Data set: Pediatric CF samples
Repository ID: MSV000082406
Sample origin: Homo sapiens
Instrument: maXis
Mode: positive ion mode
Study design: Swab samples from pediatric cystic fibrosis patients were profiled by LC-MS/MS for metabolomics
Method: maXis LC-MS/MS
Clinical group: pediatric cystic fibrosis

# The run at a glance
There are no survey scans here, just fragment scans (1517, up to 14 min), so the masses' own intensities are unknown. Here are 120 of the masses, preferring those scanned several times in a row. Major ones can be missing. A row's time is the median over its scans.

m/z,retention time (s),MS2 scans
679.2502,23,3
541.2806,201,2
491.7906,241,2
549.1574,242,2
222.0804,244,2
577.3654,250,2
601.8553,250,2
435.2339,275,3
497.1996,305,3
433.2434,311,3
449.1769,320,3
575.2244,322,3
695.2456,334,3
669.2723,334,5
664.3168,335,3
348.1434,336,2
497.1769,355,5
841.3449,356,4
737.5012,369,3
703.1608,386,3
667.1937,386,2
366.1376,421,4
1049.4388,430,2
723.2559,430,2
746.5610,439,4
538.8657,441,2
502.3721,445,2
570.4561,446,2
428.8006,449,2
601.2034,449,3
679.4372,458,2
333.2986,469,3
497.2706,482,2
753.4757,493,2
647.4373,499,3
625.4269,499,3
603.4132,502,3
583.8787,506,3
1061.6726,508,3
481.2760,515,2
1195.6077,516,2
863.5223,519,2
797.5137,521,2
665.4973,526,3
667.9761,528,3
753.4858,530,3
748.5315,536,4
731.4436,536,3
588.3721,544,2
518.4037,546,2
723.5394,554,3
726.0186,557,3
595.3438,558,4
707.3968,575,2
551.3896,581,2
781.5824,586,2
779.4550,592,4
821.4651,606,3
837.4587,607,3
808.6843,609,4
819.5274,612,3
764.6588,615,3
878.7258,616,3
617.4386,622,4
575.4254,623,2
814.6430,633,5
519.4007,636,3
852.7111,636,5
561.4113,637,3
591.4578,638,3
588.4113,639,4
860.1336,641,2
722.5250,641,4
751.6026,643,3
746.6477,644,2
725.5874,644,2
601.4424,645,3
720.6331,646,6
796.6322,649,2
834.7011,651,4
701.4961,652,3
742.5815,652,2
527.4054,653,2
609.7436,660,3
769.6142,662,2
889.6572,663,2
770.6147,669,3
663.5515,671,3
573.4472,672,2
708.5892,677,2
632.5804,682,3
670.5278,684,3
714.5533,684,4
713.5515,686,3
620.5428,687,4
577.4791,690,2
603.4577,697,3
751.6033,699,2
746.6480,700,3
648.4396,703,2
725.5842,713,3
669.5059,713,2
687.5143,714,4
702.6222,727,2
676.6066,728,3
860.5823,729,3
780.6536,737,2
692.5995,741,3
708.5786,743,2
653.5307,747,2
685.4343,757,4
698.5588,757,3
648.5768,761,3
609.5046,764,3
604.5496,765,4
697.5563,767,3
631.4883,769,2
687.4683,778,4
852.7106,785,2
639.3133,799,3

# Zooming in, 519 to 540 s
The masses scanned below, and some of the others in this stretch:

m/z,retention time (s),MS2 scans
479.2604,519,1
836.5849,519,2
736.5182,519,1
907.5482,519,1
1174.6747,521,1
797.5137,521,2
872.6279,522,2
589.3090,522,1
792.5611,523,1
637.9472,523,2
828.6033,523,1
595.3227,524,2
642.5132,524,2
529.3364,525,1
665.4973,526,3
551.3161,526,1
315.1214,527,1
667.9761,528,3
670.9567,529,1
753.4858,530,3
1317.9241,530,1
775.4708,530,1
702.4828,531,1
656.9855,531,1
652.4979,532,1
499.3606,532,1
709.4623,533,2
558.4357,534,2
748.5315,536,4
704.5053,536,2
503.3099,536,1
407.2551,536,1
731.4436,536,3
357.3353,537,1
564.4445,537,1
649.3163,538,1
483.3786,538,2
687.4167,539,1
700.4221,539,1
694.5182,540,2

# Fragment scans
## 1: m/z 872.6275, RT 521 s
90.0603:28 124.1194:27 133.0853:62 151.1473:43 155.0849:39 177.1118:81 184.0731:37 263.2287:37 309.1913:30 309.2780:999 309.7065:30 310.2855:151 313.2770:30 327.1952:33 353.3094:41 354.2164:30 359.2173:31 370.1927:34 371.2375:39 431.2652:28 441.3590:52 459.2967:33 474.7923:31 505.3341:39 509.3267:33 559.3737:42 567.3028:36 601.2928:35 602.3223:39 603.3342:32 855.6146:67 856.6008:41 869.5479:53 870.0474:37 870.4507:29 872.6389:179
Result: Ion C44H90NO15+, likely [M+NH4]+ of C44H86O15; structure open. This scan alone may not settle the call. Confidence 0.75.
Annotated peaks:
  133.0853 = C6H13O3+
  151.1473 = C11H19+
  177.1118 = C8H17O4+
  309.2780 = C20H37O2+
  856.6008 = C43H86NO15+
Possible structures for C44H86O15 [M+NH4]+ (probability):
  CCCCCCCCC=CCCCCCCCC(=O)OCCOCCOCCOCCOCCOCCOCCOCCOCCOCCOCCOCCOCCO (in silico) 14%
  none of these 86%

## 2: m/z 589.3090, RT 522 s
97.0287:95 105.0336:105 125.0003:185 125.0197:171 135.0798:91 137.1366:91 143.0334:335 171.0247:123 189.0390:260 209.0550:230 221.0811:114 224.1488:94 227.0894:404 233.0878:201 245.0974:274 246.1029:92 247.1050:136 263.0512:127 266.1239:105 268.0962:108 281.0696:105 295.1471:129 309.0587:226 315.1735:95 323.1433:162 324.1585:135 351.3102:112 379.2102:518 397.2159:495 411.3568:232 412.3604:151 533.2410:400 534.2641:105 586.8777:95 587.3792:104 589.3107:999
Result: Low-mass fragments fit 97.0287 C5H5O2+.

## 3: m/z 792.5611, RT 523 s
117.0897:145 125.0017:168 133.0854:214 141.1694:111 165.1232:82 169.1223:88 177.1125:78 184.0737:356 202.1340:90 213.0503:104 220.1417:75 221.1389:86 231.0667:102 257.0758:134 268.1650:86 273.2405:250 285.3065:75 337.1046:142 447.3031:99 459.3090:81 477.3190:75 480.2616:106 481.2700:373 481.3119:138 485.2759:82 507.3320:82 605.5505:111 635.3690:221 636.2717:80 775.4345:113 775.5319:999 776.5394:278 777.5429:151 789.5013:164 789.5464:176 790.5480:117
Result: Low-mass fragments fit 169.1223 C10H17O2+, 165.1232 C6H17N2O3+.

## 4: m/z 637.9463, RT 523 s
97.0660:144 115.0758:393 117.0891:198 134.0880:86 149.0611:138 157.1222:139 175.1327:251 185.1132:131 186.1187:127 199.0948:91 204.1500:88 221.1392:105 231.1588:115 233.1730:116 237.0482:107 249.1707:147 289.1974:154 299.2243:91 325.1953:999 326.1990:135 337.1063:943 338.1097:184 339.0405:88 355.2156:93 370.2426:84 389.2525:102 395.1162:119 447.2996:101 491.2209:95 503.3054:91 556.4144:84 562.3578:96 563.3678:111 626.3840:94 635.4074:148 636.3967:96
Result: Low-mass fragments fit 157.1222 C9H17O2+, 115.0758 C6H11O2+.

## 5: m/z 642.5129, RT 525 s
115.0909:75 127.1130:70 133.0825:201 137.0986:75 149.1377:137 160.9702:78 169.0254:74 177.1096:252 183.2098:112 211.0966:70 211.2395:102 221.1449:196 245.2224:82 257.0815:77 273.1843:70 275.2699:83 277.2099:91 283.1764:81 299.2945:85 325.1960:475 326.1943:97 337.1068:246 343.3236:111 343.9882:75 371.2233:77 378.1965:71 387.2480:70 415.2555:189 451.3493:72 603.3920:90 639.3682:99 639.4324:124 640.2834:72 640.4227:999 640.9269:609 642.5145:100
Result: Composition C33H72NO10+; not identified further. This scan alone may not settle the call. Some main peaks are unassigned, so the spectrum may be mixed.

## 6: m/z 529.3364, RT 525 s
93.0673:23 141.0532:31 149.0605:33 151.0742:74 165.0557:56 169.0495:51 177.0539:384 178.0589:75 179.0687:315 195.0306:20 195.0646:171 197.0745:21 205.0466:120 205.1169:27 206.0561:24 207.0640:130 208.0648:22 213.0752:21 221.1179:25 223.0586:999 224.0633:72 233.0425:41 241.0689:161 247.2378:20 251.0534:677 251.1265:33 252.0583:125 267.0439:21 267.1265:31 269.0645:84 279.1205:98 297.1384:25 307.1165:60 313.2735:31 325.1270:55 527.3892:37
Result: Ion formula probably C28H49O9+. This ion alone may not settle the call. Confidence 0.61.
Annotated peaks:
  151.0742 = C9H11O2+
  169.0495 = C8H9O4+
  177.0539 = C10H9O3+
  195.0646 = C10H11O4+
  207.0640 = C11H11O4+
  223.0586 = C11H11O5+
  241.0689 = C11H13O6+
  251.0534 = C12H11O6+
  269.0645 = C12H13O7+
  279.1205 = C15H19O5+

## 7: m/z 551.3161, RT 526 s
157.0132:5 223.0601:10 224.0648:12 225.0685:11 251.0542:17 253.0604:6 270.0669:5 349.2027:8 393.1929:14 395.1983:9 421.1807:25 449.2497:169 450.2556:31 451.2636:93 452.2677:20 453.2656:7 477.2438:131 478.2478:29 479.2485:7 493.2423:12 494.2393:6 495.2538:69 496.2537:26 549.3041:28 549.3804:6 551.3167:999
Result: Ion C28H48NaO9+, likely [M+Na]+ of C28H48O9; structure open. This ion alone may not settle the call. Confidence 0.70.
Annotated peaks:
  223.0601 = C11H11O5+
  251.0542 = C12H11O6+
  421.1807 = C20H30NaO8+
  449.2497 = C23H38NaO7+
  451.2636 = C23H40NaO7+
  477.2438 = C24H38NaO8+
  495.2538 = C24H40NaO9+
  551.3167 = C28H48NaO9+ (precursor)

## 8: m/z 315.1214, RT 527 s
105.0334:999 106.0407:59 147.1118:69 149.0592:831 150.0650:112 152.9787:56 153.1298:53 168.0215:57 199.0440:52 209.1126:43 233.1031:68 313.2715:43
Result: Tentatively Diethylene glycol dibenzoate, O=C(OCCOCCOC(=O)c1ccccc1)c1ccccc1 (C18H18O5, [M+H]+). This scan alone may not settle the call. Confidence 0.68.
Annotated peaks:
  105.0334 = C7H5O+
  149.0592 = C9H9O2+
Possible structures for C18H18O5 [M+H]+ (probability):
  Diethylene glycol dibenzoate, O=C(OCCOCCOC(=O)c1ccccc1)c1ccccc1 68%
  none of these 32%

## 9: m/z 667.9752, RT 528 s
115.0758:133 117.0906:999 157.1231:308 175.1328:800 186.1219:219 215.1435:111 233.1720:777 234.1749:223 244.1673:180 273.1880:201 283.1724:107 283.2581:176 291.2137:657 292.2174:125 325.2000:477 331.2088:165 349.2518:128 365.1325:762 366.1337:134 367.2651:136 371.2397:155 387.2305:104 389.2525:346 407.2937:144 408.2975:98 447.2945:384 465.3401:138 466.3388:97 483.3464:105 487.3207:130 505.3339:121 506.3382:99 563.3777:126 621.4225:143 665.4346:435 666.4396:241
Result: Low-mass fragments fit 115.0758 C6H11O2+.

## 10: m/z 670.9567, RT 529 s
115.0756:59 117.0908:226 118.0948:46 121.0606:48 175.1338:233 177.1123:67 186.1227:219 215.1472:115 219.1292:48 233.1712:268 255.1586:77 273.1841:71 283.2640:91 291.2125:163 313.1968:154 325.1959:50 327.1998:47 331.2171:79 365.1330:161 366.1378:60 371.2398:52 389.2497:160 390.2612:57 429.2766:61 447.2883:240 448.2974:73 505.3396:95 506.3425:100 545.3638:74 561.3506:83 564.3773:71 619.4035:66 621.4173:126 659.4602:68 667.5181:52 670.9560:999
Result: Low-mass fragments fit 117.0908 C6H13O2+, 115.0756 C6H11O2+.

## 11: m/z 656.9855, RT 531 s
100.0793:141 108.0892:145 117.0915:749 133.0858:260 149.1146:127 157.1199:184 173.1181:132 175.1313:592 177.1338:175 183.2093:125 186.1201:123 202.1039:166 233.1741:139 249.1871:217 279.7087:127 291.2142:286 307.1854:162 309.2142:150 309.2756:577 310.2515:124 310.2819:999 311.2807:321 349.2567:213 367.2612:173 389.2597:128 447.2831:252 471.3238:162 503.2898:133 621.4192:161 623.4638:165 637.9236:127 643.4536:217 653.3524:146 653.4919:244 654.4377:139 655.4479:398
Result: Low-mass fragments fit 133.0858 C6H13O3+, 117.0915 C6H13O2+. Possible markers: 133.0858 (polyethylene glycol unit).

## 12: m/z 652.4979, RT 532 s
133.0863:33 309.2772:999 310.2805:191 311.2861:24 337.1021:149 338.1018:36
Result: [M+NH4]+ of C34H66O10; a weak lead is CCCCCCCCC=CCCCCCCCC(=O)OCCOCCOCCOCCOCCOCCOCCOCCO or something close to it. Confidence 0.59.
Annotated peaks:
  309.2772 = C20H37O2+

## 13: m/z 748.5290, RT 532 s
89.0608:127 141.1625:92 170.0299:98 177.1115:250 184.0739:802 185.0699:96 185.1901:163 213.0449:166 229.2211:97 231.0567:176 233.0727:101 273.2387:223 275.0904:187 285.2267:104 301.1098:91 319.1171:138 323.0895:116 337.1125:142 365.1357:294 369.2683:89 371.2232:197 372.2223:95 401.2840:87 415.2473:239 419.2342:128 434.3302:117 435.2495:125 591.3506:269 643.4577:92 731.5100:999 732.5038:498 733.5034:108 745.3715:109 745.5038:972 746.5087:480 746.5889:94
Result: Formula only (level 4): ion C43H75NO7P+; adduct uncertain.
Annotated peaks:
  141.1625 = C10H21+
  185.1901 = C12H25O+
  371.2232 = C26H29NO+•
  401.2840 = C29H37O+
  419.2342 = C24H36O4P+
  435.2495 = C21H40O7P+
  732.5038 = C43H73O7P+•
  733.5034 = C42H72NO7P+•

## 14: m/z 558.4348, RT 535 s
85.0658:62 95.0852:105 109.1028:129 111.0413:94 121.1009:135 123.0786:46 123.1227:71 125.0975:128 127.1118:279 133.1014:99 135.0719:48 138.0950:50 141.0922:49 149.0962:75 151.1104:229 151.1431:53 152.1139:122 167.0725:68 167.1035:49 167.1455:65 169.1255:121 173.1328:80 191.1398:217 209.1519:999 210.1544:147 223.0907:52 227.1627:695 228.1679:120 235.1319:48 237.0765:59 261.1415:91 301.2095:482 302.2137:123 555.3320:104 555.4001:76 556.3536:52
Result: Ion formula probably C31H60NO7+. This scan alone may not settle the call. Confidence 0.72.
Annotated peaks:
  95.0852 = C7H11+
  121.1009 = C9H13+
  127.1118 = C8H15O+
  133.1014 = C10H13+
  149.0962 = C10H13O+
  151.1104 = C10H15O+
  173.1328 = C13H17+
  209.1519 = C13H21O2+
  227.1627 = C13H23O3+
  235.1319 = C14H19O3+

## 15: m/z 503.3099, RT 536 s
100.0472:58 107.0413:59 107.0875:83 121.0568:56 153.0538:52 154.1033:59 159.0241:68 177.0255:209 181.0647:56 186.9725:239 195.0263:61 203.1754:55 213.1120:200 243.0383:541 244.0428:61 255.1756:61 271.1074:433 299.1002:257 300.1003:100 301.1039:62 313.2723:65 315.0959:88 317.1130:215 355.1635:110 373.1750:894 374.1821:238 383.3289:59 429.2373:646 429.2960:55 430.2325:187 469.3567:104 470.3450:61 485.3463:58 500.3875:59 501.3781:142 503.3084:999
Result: Ion formula probably C28H43N2O6+. Confidence 0.54.
Annotated peaks:
  153.0538 = C8H9O3+
  181.0647 = C13H9O+
  203.1754 = C10H23N2O2+
  213.1120 = C11H17O4+
  243.0383 = C12H7N2O4+
  271.1074 = C15H15N2O3+
  313.2723 = C19H37O3+
  317.1130 = C16H17N2O5+
  373.1750 = C20H25N2O5+
  374.1821 = C20H26N2O5+•
  383.3289 = C27H43O+
  429.2373 = C24H33N2O5+
  430.2325 = C25H34O6+•
  503.3084 = C28H43N2O6+ (precursor)

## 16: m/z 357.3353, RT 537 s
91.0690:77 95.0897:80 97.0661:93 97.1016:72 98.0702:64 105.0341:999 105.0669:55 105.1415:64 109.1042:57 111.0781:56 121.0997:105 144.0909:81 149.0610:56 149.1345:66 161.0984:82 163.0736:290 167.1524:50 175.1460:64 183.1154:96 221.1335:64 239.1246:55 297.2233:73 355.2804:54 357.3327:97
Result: Ion formula probably C22H45O3+. This scan alone may not settle the call.

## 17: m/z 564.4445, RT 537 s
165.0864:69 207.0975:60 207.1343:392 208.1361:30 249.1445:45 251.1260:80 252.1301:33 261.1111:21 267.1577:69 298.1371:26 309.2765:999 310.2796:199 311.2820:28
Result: [M+NH4]+ of C30H58O8; a weak lead is CCCCCCCCC=CCCCCCCCC(=O)OCCOCCOCCOCCOCCOCCO or something close to it. Confidence 0.65.
Annotated peaks:
  251.1260 = C14H19O4+
  267.1577 = C15H23O4+
  309.2765 = C20H37O2+

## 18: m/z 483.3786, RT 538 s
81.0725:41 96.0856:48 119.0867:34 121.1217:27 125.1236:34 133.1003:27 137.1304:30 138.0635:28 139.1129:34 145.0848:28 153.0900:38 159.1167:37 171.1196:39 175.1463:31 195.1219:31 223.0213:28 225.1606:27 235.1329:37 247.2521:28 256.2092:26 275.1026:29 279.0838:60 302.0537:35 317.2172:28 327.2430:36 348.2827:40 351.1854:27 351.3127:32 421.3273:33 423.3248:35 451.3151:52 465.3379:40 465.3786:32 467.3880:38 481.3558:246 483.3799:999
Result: Ion formula probably C30H52NaO3+. This scan alone may not settle the call.

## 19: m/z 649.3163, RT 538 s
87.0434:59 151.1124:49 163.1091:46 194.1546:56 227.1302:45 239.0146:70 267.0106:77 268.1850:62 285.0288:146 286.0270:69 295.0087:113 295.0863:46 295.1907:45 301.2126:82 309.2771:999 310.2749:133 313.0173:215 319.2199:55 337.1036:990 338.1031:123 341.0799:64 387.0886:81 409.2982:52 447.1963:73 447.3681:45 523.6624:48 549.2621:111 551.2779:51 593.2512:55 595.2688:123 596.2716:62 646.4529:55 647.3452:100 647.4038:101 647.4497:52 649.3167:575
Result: Low-mass fragments fit 87.0434 C4H7O2+. Ranked ion formulas (unconfirmed): C29H49N2O14+ 0.22.

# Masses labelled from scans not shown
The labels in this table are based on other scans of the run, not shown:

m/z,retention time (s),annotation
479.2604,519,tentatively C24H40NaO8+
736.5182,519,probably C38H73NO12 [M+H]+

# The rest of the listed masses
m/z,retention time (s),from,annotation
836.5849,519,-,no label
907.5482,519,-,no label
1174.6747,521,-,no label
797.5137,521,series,"probably a PEG-type polymer or detergent, one of a series 44.026 Da apart in neutral mass"
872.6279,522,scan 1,probably C44H86O15 [M+NH4]+
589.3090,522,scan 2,no label
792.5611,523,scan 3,no label
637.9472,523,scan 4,no label
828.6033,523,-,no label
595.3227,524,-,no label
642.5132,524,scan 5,probably C33H72NO10+ (the spectrum may be mixed)
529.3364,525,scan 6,tentatively C28H49O9+
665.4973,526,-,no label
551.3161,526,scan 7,probably C28H48O9 [M+Na]+
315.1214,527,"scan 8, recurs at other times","tentatively Diethylene glycol dibenzoate, C18H18O5 [M+H]+, usually a lab contaminant (perhaps background, or a peak's tail)"
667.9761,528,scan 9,no label
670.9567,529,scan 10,no label
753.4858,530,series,"probably a PEG-type polymer or detergent, one of a series 44.026 Da apart in neutral mass"
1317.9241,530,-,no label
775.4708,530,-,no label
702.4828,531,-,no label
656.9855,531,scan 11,no label
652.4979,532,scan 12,"tentatively CCCCCCCCC=CCCCCCCCC(=O)OCCOCCOCCOCCOCCOCCOCCOCCO or an isomer, C34H66O10 [M+NH4]+, usually a lab contaminant"
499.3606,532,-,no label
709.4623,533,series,"probably a PEG-type polymer or detergent, one of a series 44.026 Da apart in neutral mass"
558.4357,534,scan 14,tentatively C31H60NO7+
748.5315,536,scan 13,C43H75NO7P+
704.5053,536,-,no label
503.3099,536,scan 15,tentatively C28H43N2O6+
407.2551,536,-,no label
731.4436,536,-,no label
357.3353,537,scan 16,tentatively C22H45O3+
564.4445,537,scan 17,"tentatively CCCCCCCCC=CCCCCCCCC(=O)OCCOCCOCCOCCOCCOCCO or an isomer, C30H58O8 [M+NH4]+, usually a lab contaminant"
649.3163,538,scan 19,no label
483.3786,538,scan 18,tentatively C30H52NaO3+
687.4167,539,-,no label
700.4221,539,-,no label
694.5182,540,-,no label